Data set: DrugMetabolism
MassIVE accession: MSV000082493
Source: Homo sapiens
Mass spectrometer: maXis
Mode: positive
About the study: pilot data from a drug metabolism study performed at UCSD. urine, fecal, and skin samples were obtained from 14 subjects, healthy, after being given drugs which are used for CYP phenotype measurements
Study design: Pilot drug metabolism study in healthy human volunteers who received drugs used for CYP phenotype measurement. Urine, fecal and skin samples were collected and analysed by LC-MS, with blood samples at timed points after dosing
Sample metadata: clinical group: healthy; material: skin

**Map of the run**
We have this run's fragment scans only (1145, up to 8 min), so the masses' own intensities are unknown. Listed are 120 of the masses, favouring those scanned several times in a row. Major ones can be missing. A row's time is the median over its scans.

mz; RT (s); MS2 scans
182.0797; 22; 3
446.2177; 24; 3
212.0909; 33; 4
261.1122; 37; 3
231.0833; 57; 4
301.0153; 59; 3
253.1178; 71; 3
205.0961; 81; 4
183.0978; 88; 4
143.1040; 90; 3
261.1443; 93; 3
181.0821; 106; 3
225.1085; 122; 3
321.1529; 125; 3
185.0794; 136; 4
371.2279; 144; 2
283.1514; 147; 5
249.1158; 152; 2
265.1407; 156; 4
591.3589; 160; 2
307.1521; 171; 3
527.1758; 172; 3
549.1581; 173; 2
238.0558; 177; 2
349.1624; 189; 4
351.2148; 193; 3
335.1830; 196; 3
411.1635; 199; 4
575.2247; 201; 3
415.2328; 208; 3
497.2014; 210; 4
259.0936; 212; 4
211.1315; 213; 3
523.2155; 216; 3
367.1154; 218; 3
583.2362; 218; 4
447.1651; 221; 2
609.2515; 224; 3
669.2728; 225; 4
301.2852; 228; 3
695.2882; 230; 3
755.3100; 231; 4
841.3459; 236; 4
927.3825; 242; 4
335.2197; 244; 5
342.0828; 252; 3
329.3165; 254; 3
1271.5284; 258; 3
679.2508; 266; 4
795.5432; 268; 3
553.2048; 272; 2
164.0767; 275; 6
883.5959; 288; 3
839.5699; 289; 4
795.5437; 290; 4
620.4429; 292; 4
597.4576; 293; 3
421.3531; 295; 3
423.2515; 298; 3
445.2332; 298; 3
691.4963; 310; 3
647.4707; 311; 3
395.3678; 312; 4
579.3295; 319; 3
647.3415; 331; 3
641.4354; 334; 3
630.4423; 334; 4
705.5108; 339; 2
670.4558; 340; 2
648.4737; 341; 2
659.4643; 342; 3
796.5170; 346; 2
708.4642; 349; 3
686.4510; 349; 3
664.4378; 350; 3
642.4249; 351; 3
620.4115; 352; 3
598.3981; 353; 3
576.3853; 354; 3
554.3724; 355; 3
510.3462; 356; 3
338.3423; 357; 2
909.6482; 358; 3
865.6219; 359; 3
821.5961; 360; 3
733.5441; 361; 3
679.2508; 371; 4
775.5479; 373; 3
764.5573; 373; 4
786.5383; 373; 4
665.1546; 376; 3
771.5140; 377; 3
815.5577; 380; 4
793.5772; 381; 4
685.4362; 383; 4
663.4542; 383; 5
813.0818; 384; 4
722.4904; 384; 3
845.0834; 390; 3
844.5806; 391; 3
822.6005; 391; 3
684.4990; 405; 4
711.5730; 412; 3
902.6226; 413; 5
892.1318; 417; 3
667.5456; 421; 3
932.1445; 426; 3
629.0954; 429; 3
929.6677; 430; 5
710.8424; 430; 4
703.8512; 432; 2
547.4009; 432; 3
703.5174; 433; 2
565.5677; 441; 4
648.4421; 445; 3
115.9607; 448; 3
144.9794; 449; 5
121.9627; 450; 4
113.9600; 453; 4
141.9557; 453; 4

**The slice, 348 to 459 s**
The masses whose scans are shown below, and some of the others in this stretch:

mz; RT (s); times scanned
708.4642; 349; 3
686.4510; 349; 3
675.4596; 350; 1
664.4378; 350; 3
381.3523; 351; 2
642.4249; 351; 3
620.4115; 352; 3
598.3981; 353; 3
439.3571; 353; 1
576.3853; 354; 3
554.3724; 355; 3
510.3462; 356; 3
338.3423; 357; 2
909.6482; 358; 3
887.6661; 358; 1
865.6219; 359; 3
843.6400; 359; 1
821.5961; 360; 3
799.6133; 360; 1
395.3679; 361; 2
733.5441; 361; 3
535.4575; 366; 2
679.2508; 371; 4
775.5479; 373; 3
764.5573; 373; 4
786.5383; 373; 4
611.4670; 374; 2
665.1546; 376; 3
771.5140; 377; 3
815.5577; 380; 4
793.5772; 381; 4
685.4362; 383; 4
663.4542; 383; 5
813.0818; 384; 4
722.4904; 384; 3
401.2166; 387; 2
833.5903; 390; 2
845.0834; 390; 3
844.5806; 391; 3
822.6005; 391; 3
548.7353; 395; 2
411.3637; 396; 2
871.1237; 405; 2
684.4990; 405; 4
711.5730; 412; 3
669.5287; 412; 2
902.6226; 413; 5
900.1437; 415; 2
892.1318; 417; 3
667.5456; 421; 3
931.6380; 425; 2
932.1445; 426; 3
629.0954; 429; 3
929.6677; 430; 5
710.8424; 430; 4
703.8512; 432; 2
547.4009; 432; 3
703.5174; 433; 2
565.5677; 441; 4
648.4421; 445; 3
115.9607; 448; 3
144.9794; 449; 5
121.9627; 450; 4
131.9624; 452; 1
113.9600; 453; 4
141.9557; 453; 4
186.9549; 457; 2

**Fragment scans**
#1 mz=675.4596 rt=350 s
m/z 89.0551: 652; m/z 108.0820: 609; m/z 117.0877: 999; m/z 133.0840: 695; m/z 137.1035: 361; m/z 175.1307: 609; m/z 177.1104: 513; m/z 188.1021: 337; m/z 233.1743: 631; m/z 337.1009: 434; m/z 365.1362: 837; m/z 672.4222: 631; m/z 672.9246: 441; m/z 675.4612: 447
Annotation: Small ions: 108.0820 C7H10N+.

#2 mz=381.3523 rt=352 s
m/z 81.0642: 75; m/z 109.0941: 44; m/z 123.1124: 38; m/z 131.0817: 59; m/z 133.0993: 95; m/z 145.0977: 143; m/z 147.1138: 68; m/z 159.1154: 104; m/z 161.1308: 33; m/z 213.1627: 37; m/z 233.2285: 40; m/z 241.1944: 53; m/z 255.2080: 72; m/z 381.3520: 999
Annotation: Best ion formula, uncertain: C28H45+.

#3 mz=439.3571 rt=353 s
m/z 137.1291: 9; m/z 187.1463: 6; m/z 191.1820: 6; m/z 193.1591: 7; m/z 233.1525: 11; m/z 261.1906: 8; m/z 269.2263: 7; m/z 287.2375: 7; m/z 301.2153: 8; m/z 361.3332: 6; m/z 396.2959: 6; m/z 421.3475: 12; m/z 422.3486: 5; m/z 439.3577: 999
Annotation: Best ion formula, uncertain: C30H47O2+.
Peak formulas, by exact mass:
m/z 187.1463 C14H19+
m/z 193.1591 C13H21O+
m/z 233.1525 C15H21O2+
m/z 269.2263 C20H29+
m/z 287.2375 C20H31O+
m/z 301.2153 C20H29O2+
m/z 421.3475 C30H45O+
m/z 439.3577 C30H47O2+ precursor

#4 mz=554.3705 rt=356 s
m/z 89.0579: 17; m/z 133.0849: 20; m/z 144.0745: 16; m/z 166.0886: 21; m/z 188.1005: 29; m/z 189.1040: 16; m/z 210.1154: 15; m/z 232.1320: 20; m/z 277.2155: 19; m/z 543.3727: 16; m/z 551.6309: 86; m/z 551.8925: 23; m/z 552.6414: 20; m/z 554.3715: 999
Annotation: Small ions: 144.0745 C5H10N3O2+, 89.0579 C4H9O2+. Commonly read as 89.0579 (polyethylene glycol unit), though other structures fit.

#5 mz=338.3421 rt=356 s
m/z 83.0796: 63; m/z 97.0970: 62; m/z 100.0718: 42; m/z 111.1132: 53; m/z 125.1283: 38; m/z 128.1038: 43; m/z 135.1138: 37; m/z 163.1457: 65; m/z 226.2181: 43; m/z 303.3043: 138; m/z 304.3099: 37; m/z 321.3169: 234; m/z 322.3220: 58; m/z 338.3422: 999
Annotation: The ion is C22H44NO+. A better scan would help confirm this.

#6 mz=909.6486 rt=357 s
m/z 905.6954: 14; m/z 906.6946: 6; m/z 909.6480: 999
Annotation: Best ion formula, uncertain: C46H94NaO15+. This ion alone may not settle the call.

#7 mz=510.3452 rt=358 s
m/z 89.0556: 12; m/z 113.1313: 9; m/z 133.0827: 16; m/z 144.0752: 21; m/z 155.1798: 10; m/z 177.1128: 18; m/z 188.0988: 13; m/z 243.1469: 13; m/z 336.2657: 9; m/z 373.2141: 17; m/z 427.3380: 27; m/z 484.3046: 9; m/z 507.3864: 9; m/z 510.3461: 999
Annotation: Small ions: 155.1798 C11H23+, 113.1313 C8H17+.

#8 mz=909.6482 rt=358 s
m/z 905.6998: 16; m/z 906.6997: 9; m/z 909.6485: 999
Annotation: Best ion formula, uncertain: C46H94NaO15+. This ion alone may not settle the call.

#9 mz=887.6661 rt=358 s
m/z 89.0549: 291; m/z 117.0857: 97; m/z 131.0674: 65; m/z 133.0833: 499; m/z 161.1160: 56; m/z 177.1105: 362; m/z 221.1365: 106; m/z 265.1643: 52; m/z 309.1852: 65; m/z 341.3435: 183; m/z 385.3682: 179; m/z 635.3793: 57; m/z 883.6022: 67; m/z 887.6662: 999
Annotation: Best ion formula, uncertain: C46H95O15+.

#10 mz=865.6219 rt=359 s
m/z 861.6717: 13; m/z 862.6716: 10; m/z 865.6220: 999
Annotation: Best ion formula, uncertain: C44H90NaO14+. This ion alone may not settle the call.

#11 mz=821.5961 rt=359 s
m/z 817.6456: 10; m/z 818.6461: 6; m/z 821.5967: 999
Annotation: Best ion formula, uncertain: C42H86NaO13+. This ion alone may not settle the call.

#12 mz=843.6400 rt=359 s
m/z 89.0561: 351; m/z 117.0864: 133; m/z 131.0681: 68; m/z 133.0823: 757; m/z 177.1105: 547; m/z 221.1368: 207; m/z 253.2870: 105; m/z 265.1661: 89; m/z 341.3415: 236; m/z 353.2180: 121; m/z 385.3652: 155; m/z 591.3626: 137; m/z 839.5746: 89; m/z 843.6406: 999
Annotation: Best ion formula, uncertain: C44H91O14+.

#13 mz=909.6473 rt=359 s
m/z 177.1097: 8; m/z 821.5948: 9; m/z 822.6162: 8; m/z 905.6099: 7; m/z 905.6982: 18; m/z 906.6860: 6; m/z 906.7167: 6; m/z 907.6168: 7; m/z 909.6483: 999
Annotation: Best ion formula, uncertain: C46H94NaO15+. This ion alone may not settle the call.

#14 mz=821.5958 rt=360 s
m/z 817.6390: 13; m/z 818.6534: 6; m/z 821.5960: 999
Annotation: Best ion formula, uncertain: C42H86NaO13+. This ion alone may not settle the call.

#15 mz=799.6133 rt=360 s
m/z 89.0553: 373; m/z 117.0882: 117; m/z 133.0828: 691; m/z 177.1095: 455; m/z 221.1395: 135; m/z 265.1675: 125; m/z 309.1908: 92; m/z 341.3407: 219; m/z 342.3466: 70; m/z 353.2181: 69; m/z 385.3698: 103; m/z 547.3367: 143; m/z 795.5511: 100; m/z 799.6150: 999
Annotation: Best ion formula, uncertain: C42H87O13+.

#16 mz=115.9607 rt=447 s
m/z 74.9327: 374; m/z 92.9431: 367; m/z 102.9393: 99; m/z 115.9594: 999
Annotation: Likely inorganic or metal-containing ion. A better scan would help confirm this.

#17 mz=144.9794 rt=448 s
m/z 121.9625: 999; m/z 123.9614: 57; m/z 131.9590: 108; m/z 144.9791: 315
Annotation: Likely inorganic or metal-containing ion. A better scan would help confirm this.

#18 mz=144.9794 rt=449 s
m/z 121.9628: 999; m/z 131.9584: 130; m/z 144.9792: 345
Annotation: Likely inorganic or metal-containing ion. A better scan would help confirm this.

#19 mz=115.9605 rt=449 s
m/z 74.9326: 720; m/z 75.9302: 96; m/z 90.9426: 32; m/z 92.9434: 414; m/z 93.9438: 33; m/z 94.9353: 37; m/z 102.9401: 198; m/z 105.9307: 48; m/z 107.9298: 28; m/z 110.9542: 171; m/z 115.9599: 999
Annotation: Likely inorganic or metal-containing ion.

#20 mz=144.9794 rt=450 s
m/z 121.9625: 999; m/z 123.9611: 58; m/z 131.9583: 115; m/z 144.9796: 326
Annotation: Likely inorganic or metal-containing ion. A better scan would help confirm this.

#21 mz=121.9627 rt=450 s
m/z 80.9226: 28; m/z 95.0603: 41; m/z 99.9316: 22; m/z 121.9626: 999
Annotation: Likely inorganic or metal-containing ion. A better scan would help confirm this.

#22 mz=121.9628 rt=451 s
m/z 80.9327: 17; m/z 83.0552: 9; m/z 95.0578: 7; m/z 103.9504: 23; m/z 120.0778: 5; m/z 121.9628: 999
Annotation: Likely inorganic or metal-containing ion.

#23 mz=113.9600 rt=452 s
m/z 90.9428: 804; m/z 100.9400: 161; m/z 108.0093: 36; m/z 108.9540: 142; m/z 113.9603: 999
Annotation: Likely inorganic or metal-containing ion.

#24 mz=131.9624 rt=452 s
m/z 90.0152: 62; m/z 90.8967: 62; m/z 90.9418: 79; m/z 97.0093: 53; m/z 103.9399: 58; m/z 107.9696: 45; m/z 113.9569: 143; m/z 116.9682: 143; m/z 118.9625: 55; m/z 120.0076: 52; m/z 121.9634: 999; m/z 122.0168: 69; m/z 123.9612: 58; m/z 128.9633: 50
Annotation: Likely inorganic or metal-containing ion. A better scan would help confirm this.

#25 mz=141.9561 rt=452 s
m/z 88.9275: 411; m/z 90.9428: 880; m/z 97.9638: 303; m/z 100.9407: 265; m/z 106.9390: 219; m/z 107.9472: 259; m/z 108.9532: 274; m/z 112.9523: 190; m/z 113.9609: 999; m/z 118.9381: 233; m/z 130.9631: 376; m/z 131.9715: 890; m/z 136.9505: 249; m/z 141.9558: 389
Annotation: Likely inorganic or metal-containing ion.

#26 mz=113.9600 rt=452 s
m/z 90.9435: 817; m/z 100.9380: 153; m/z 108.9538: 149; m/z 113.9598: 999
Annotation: Likely inorganic or metal-containing ion.

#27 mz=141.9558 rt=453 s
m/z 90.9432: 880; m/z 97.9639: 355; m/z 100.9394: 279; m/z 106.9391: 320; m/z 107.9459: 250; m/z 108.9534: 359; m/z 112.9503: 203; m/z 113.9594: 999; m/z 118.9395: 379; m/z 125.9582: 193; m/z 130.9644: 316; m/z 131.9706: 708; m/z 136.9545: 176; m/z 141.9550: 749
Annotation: Likely inorganic or metal-containing ion.

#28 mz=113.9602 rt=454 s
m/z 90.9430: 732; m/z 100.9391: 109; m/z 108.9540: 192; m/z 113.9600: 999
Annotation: Likely inorganic or metal-containing ion.

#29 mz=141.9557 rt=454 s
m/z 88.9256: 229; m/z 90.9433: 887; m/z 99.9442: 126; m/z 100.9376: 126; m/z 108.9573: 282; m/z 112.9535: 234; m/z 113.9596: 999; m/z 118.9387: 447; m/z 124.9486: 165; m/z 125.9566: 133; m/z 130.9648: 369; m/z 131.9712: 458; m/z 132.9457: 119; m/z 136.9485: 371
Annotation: Likely inorganic or metal-containing ion.

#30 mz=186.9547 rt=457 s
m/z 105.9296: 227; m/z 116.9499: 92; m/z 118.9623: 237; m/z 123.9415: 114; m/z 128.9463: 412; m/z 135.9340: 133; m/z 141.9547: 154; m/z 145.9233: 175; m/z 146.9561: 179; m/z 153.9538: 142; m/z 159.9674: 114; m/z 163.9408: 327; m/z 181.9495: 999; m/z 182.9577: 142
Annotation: Likely inorganic or metal-containing ion. A better scan would help confirm this.

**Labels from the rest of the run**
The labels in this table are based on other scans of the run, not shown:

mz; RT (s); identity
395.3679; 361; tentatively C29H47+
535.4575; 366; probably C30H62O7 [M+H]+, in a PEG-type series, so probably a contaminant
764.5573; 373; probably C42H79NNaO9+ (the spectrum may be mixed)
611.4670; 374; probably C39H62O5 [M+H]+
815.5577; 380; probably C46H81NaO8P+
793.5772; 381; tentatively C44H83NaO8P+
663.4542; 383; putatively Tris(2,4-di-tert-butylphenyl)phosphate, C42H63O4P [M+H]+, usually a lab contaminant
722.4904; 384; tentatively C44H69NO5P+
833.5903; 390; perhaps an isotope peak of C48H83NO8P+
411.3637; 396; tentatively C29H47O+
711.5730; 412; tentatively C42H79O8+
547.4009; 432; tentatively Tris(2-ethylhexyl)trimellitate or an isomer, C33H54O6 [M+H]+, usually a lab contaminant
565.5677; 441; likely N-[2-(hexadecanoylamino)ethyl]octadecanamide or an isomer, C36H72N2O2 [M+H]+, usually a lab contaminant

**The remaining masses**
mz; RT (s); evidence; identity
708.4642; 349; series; probably a PEG-type polymer or detergent, in a series with steps of C2H4O
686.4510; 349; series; probably a PEG-type polymer or detergent, in a series with steps of C2H4O
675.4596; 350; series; probably a PEG-type polymer or detergent, in a series with steps of C2H4O
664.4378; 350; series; probably a PEG-type polymer or detergent, in a series with steps of C2H4O
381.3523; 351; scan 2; tentatively C28H45+
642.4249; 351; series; probably a PEG-type polymer or detergent, in a series with steps of C2H4O
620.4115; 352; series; probably a PEG-type polymer or detergent, in a series with steps of C2H4O
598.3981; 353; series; probably a PEG-type polymer or detergent, in a series with steps of C2H4O
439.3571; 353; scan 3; tentatively C30H47O2+
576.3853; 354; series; probably a PEG-type polymer or detergent, in a series with steps of C2H4O
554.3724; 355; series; probably a PEG-type polymer or detergent, in a series with steps of C2H4O
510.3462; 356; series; probably a PEG-type polymer or detergent, in a series with steps of C2H4O
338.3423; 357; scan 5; probably C22H44NO+
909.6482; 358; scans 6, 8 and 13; tentatively C46H94NaO15+
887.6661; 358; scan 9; tentatively C46H95O15+
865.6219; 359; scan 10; tentatively C44H90NaO14+
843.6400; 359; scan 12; tentatively C44H91O14+
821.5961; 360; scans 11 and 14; tentatively C42H86NaO13+
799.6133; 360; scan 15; tentatively C42H87O13+
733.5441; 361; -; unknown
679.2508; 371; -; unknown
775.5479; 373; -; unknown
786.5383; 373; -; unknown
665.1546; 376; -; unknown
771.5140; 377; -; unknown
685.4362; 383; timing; probably [M+Na]+ of the molecule that gives 663.4542 (putatively Tris(2,4-di-tert-butylphenyl)phosphate), usually a lab contaminant
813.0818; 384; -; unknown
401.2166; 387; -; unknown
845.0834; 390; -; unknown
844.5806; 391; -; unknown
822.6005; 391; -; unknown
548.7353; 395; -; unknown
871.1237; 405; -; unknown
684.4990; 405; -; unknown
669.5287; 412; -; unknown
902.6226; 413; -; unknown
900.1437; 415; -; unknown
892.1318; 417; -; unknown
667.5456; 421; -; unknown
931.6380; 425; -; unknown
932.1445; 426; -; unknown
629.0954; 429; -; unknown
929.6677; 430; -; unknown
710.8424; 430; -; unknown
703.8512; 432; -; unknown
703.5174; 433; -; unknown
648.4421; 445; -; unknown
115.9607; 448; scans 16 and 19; probably an inorganic or metal-containing ion
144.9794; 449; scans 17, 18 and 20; probably an inorganic or metal-containing ion
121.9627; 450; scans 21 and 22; probably an inorganic or metal-containing ion
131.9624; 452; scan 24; probably an inorganic or metal-containing ion
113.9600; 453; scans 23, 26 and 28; probably an inorganic or metal-containing ion
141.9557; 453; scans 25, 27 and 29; probably an inorganic or metal-containing ion
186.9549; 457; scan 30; probably an inorganic or metal-containing ion

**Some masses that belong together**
- At 383 s, 2 masses probably come from one molecule, putatively Tris(2,4-di-tert-butylphenyl)phosphate (C42H63O4P), usually a lab contaminant: 663.4542 [M+H]+ and 685.4362 [M+Na]+.